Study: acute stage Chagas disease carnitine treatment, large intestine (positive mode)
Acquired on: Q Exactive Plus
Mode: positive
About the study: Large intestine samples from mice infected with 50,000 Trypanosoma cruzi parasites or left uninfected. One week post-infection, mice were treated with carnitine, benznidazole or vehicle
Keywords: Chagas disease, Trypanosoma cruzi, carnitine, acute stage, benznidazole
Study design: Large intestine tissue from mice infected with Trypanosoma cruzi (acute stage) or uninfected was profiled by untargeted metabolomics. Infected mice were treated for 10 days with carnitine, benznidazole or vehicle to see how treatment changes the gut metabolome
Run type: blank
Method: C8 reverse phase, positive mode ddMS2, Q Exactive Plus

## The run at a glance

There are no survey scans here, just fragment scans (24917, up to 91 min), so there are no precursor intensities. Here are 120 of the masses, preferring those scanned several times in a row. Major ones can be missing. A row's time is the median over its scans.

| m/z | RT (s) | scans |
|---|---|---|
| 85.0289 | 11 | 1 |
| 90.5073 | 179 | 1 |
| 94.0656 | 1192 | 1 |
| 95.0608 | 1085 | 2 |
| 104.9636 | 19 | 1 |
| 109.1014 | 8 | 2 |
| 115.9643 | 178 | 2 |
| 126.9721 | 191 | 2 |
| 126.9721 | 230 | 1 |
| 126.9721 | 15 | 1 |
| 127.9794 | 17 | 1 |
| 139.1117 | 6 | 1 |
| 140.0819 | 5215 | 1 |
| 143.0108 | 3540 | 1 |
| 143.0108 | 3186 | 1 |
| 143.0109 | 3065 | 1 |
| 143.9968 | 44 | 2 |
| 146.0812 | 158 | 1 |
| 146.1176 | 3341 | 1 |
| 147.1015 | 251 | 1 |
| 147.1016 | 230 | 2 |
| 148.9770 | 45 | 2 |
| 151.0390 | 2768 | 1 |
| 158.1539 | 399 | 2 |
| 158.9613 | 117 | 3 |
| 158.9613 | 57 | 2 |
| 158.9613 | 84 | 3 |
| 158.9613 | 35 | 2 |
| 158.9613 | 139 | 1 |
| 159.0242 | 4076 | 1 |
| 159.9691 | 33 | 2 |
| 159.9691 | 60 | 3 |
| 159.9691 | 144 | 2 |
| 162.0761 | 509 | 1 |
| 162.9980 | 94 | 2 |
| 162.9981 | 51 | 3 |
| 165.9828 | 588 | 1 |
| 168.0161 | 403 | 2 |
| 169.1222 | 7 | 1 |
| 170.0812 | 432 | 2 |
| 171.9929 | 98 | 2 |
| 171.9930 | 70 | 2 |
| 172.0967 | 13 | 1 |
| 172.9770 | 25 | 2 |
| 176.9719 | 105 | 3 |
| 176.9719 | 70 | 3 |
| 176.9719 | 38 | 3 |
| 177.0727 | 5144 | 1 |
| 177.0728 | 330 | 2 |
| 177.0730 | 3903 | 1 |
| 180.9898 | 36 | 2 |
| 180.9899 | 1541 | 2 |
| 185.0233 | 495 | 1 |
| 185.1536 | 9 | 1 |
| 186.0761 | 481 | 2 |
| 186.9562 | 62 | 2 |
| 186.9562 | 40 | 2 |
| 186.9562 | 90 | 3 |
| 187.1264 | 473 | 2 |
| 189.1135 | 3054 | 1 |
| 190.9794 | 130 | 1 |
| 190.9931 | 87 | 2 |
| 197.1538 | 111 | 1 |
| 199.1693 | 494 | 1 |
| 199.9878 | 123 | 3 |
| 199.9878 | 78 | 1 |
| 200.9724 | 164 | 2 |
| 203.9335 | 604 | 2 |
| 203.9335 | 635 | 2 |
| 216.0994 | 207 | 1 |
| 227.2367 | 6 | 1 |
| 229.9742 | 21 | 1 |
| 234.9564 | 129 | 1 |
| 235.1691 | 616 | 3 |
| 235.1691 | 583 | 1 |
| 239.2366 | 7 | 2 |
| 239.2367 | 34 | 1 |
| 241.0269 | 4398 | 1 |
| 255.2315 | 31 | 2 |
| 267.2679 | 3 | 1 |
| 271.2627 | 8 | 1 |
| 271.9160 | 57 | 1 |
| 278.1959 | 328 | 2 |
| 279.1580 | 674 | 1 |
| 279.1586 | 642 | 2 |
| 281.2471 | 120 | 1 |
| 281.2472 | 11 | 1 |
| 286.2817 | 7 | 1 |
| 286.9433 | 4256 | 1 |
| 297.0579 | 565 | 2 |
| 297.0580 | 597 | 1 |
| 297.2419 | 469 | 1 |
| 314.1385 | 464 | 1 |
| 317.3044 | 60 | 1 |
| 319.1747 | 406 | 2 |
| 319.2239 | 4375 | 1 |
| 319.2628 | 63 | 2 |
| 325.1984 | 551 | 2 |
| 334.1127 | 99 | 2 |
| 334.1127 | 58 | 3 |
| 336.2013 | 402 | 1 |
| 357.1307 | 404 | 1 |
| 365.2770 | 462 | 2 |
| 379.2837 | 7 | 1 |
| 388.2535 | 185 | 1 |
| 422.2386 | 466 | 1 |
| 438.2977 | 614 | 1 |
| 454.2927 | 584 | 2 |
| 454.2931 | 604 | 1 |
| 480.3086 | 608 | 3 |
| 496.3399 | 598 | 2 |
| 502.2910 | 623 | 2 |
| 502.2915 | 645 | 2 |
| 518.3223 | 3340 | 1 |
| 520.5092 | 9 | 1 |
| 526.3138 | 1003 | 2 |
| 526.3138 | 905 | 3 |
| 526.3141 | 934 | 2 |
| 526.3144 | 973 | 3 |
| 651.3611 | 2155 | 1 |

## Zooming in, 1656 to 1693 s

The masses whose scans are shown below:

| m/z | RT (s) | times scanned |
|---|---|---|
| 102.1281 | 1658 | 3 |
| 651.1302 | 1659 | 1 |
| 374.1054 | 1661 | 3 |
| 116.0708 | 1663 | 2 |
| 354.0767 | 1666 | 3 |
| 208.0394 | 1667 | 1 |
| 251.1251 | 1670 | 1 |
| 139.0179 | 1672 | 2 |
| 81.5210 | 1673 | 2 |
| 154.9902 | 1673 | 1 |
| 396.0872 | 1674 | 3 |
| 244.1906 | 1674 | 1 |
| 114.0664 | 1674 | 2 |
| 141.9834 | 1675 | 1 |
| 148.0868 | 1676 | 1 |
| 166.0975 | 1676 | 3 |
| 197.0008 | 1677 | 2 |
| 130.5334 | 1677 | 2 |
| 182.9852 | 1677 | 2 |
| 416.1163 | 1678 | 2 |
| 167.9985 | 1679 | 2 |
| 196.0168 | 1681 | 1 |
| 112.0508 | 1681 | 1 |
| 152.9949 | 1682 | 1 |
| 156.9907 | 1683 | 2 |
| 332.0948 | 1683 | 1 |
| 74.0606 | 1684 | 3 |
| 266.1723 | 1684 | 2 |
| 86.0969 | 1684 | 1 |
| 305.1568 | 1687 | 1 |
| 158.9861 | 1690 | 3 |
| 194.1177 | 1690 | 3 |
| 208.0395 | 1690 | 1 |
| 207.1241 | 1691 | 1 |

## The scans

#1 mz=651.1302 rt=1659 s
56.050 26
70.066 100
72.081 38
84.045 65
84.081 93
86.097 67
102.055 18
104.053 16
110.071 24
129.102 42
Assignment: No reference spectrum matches. Formula: undetermined. By mass alone: 129.102 C6H13N2O+, 110.071 C5H8N3+, 102.055 C4H8NO2+, 86.097 C5H12N+, 84.081 C5H10N+, 84.045 C4H6NO+, 72.081 C4H10N+, 70.066 C4H8N+. Often a marker: 110.071 (histidine immonium), 86.097 (leucine or isoleucine immonium), 84.081 (lysine or pipecolate immonium); isomers are possible.

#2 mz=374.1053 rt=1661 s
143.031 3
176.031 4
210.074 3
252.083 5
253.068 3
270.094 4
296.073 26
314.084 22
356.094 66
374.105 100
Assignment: Likely formula C13H21NO10 ([M+Na]+, ion C13H21NNaO10+).

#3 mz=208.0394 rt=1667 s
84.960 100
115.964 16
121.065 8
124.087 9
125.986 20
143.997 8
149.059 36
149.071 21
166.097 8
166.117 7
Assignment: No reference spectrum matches. Formula: undetermined.

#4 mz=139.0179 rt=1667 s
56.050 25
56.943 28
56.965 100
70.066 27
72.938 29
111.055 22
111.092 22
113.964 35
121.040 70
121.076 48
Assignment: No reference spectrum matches. Formula: undetermined.

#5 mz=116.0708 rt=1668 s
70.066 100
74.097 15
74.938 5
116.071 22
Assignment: Likely Proline, O=C(O)C1CCCN1 or a close isomer (C5H9NO2, [M+H]+).
Candidates for C5H9NO2 [M+H]+, with the chance of each:
- Proline, O=C(O)C1CCCN1: 40%
- 2-(prop-1-enylamino)acetic acid, CC=CNCC(=O)O: 3%
- none of these: 57%
Peaks:
- m/z 70.066 C4H8N+ loss of CH2O2
- m/z 116.071 precursor

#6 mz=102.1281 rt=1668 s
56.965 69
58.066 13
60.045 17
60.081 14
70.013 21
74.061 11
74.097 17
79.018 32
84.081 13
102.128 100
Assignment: Ion formula probably C6H16N+. This scan alone may not settle the call.

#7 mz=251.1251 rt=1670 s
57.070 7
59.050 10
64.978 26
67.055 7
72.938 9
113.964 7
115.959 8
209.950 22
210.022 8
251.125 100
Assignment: Likely formula C12H20O4 ([M+Na]+, ion C12H20NaO4+).

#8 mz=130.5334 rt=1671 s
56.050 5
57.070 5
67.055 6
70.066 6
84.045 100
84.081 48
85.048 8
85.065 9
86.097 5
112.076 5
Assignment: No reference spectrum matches. Formula: undetermined.

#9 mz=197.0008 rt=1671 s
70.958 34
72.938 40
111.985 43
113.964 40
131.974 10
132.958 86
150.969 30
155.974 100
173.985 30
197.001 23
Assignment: Likely inorganic or metal-containing ion.

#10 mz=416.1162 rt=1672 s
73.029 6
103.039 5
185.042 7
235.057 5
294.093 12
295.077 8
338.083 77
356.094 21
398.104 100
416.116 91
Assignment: Likely formula C15H23NO11 ([M+Na]+, ion C15H23NNaO11+).

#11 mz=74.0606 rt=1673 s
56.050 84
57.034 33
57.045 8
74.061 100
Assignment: Ion formula probably C3H8NO+.
Candidates for C3H7NO [M+H]+, with the chance of each:
- 2-aminoprop-2-en-1-ol, C=C(N)CO: 15%
- N-Methylacetamide, CNC(C)=O: 11%
- Propanamide, CCC(N)=O: 9%
- 3-aminoprop-2-en-1-ol, NC=CCO: 8%
- Aminoacetone, CC(=O)CN: 7%
- none of these: 50%
Peaks:
- m/z 56.050 C3H6N+ loss of H2O
- m/z 57.034 C3H5O+ loss of NH3
- m/z 74.061 precursor

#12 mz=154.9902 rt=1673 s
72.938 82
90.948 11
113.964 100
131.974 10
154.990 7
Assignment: Likely inorganic or metal-containing ion.

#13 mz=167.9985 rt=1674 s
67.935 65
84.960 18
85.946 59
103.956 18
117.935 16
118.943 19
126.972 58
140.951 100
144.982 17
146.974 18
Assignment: Likely inorganic or metal-containing ion.

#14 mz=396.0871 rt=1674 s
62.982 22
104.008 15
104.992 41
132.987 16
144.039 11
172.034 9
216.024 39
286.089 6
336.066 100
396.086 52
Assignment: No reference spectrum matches. Formula: undetermined. Neutral losses: C2H4O2 to 336.066, C6H12O6 to 216.024.

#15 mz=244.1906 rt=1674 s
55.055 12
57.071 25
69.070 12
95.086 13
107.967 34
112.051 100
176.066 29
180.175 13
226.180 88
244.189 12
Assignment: Ion formula C13H26NO3+; adduct and structure open.
Peaks:
- m/z 55.055 C4H7+
- m/z 57.071 C4H9+
- m/z 69.070 C5H9+
- m/z 95.086 C7H11+
- m/z 180.175 C12H22N+ loss of CH2O2 + H2O
- m/z 226.180 C13H24NO2+ loss of H2O
- m/z 244.189 precursor

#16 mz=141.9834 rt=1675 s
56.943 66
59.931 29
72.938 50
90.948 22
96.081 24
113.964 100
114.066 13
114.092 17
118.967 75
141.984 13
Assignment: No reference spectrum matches. Formula: undetermined.

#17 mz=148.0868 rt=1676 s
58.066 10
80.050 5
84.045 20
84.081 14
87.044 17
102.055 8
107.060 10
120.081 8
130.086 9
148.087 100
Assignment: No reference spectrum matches. Formula: undetermined. By mass alone: 120.081 C8H10N+, 107.060 C6H7N2+, 84.081 C5H10N+, 80.050 C5H6N+, 58.066 C3H8N+. Often a marker: 120.081 (phenylalanine immonium), 84.081 (lysine or pipecolate immonium); isomers are possible.

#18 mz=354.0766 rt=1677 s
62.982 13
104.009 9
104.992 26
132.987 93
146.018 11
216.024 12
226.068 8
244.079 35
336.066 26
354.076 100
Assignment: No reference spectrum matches. Formula: undetermined. Neutral losses: H2O to 336.066.

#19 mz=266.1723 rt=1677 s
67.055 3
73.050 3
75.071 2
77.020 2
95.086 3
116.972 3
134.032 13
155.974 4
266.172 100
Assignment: Ion formula C13H25NNaO3+; adduct and structure open. This ion alone may not settle the call.

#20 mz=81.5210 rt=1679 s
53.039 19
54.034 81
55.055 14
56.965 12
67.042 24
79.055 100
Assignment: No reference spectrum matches. Formula: undetermined.

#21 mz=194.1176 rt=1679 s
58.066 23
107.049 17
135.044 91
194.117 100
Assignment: [M]+ of C11H16NO2; best candidate, uncertain: (4-carboxyphenyl)methyl-trimethylazanium, C[N+](C)(C)Cc1ccc(C(=O)O)cc1.
Candidates for C11H16NO2 [M]+, with the chance of each:
- (4-carboxyphenyl)methyl-trimethylazanium, C[N+](C)(C)Cc1ccc(C(=O)O)cc1: 58%
- (3-carboxyphenyl)methyl-trimethylazanium, C[N+](C)(C)Cc1cccc(C(=O)O)c1: 6%
- none of these: 36%
Peaks:
- m/z 58.066 C3H8N+
- m/z 107.049 C7H7O+ loss of C4H9NO
- m/z 135.044 C8H7O2+ loss of C3H9N
- m/z 194.117 precursor

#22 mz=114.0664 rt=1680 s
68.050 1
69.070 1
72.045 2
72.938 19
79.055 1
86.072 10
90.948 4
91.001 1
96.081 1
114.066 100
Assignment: Ion formula probably C4H8N3O+.

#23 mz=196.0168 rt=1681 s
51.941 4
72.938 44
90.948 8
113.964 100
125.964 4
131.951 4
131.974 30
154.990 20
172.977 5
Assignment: Likely inorganic or metal-containing ion.

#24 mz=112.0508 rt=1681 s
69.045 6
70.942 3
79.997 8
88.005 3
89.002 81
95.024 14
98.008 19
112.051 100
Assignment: Ion formula probably C4H6N3O+.

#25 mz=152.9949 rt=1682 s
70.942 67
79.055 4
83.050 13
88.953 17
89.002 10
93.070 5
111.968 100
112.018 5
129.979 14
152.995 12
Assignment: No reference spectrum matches. Formula: undetermined.

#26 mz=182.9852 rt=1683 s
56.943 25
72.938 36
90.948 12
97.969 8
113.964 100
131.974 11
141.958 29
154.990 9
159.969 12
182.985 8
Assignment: Likely inorganic or metal-containing ion.

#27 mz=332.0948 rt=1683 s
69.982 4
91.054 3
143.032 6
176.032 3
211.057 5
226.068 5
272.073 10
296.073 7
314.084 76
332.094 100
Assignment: Ion formula C11H19NNaO9+; adduct and structure open.

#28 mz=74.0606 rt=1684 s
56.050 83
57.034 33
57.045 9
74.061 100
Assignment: Ion formula probably C3H8NO+.
Candidates for C3H7NO [M+H]+, with the chance of each:
- 2-aminoprop-2-en-1-ol, C=C(N)CO: 15%
- N-Methylacetamide, CNC(C)=O: 11%
- Propanamide, CCC(N)=O: 9%
- 3-aminoprop-2-en-1-ol, NC=CCO: 8%
- Aminoacetone, CC(=O)CN: 7%
- none of these: 50%
Peaks:
- m/z 56.050 C3H6N+ loss of H2O
- m/z 57.034 C3H5O+ loss of NH3
- m/z 74.061 precursor

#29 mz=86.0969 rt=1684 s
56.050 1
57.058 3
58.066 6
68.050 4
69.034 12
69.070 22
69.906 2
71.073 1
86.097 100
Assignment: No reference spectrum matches. Formula: undetermined. Neutral losses: NH3 to 69.070, C2H4 to 58.066. By mass alone: 69.070 C5H9+, 56.050 C3H6N+.

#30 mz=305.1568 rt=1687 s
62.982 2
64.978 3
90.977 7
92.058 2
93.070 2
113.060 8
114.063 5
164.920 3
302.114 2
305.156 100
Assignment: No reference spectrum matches. Formula: undetermined. By mass alone: 113.060 C6H9O2+, 93.070 C7H9+.

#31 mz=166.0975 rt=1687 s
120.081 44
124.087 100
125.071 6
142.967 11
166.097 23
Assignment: Likely formula C8H11N3O ([M+H]+, ion C8H12N3O+).
Peaks:
- m/z 124.087 C6H10N3+ loss of C2H2O
- m/z 125.071 C6H9N2O+ loss of C2H3N
- m/z 166.097 precursor

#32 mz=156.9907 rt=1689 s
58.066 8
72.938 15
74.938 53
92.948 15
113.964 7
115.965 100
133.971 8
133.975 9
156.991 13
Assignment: Likely inorganic or metal-containing ion.

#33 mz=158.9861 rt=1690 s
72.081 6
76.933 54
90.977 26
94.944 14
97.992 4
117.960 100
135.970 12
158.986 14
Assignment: Likely inorganic or metal-containing ion.

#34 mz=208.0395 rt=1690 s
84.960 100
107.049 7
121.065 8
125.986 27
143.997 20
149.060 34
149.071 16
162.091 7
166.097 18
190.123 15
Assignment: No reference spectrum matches. Formula: undetermined.

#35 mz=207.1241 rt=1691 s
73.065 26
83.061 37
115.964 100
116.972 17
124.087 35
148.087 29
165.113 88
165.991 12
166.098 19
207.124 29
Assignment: Ion formula C10H15N4O+; adduct and structure open.
Peaks:
- m/z 73.065 C4H9O+
- m/z 83.061 C4H7N2+
- m/z 124.087 C6H10N3+ loss of C4H5NO
- m/z 148.087 C8H10N3+ loss of C2H5NO
- m/z 165.113 C8H13N4+ loss of C2H2O
- m/z 166.098 C8H12N3O+ loss of C2H3N
- m/z 207.124 precursor

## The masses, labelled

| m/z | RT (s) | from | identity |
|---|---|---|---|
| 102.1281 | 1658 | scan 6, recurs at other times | tentatively C6H16N+ (perhaps background, or a peak's tail) |
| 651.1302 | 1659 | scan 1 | no label |
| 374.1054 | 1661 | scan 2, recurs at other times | probably C13H21NO10 [M+Na]+ (perhaps background, or a peak's tail) |
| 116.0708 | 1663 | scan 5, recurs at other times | likely Proline or an isomer, C5H9NO2 [M+H]+ (perhaps background, or a peak's tail) |
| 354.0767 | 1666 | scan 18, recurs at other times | no label (perhaps background, or a peak's tail) |
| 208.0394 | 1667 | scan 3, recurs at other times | no label (perhaps background, or a peak's tail) |
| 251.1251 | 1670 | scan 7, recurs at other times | probably C12H20O4 [M+Na]+ (perhaps background, or a peak's tail) |
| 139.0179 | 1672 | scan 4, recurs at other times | no label (perhaps background, or a peak's tail) |
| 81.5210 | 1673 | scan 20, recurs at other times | no label (perhaps background, or a peak's tail) |
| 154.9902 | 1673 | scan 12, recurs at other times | probably an inorganic or metal-containing ion (perhaps background, or a peak's tail) |
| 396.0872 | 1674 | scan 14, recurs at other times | no label (perhaps background, or a peak's tail) |
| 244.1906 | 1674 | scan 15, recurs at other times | C13H26NO3+ (perhaps background, or a peak's tail) |
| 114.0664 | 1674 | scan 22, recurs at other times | tentatively C4H8N3O+ (perhaps background, or a peak's tail) |
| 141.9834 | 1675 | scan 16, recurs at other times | no label (perhaps background, or a peak's tail) |
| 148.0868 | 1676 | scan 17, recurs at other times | no label (perhaps background, or a peak's tail) |
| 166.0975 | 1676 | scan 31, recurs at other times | probably C8H11N3O [M+H]+ (perhaps background, or a peak's tail) |
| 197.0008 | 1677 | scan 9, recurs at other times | probably an inorganic or metal-containing ion (perhaps background, or a peak's tail) |
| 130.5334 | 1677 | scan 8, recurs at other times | no label (perhaps background, or a peak's tail) |
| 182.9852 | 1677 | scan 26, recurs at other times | probably an inorganic or metal-containing ion (perhaps background, or a peak's tail) |
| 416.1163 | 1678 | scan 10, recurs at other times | probably C15H23NO11 [M+Na]+ (perhaps background, or a peak's tail) |
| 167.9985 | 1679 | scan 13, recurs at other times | probably an inorganic or metal-containing ion (perhaps background, or a peak's tail) |
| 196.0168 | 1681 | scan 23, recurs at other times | probably an inorganic or metal-containing ion (perhaps background, or a peak's tail) |
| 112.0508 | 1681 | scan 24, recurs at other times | tentatively C4H6N3O+ (perhaps background, or a peak's tail) |
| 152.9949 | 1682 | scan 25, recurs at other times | no label (perhaps background, or a peak's tail) |
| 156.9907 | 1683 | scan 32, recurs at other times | probably an inorganic or metal-containing ion (perhaps background, or a peak's tail) |
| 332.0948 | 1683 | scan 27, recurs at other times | probably C11H19NNaO9+ (perhaps background, or a peak's tail) |
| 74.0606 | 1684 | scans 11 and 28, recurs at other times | tentatively C3H8NO+ (perhaps background, or a peak's tail) |
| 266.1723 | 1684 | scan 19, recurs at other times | probably C13H25NNaO3+ (perhaps background, or a peak's tail) |
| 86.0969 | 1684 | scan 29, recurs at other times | no label (perhaps background, or a peak's tail) |
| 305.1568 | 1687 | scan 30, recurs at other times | no label (perhaps background, or a peak's tail) |
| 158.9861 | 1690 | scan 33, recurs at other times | probably an inorganic or metal-containing ion (perhaps background, or a peak's tail) |
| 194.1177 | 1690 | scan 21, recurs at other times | tentatively (4-carboxyphenyl)methyl-trimethylazanium, C11H16NO2 [M]+, usually a lab contaminant (perhaps background, or a peak's tail) |
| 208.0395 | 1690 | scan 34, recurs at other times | no label (perhaps background, or a peak's tail) |
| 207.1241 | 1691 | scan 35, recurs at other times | C10H15N4O+ (perhaps background, or a peak's tail) |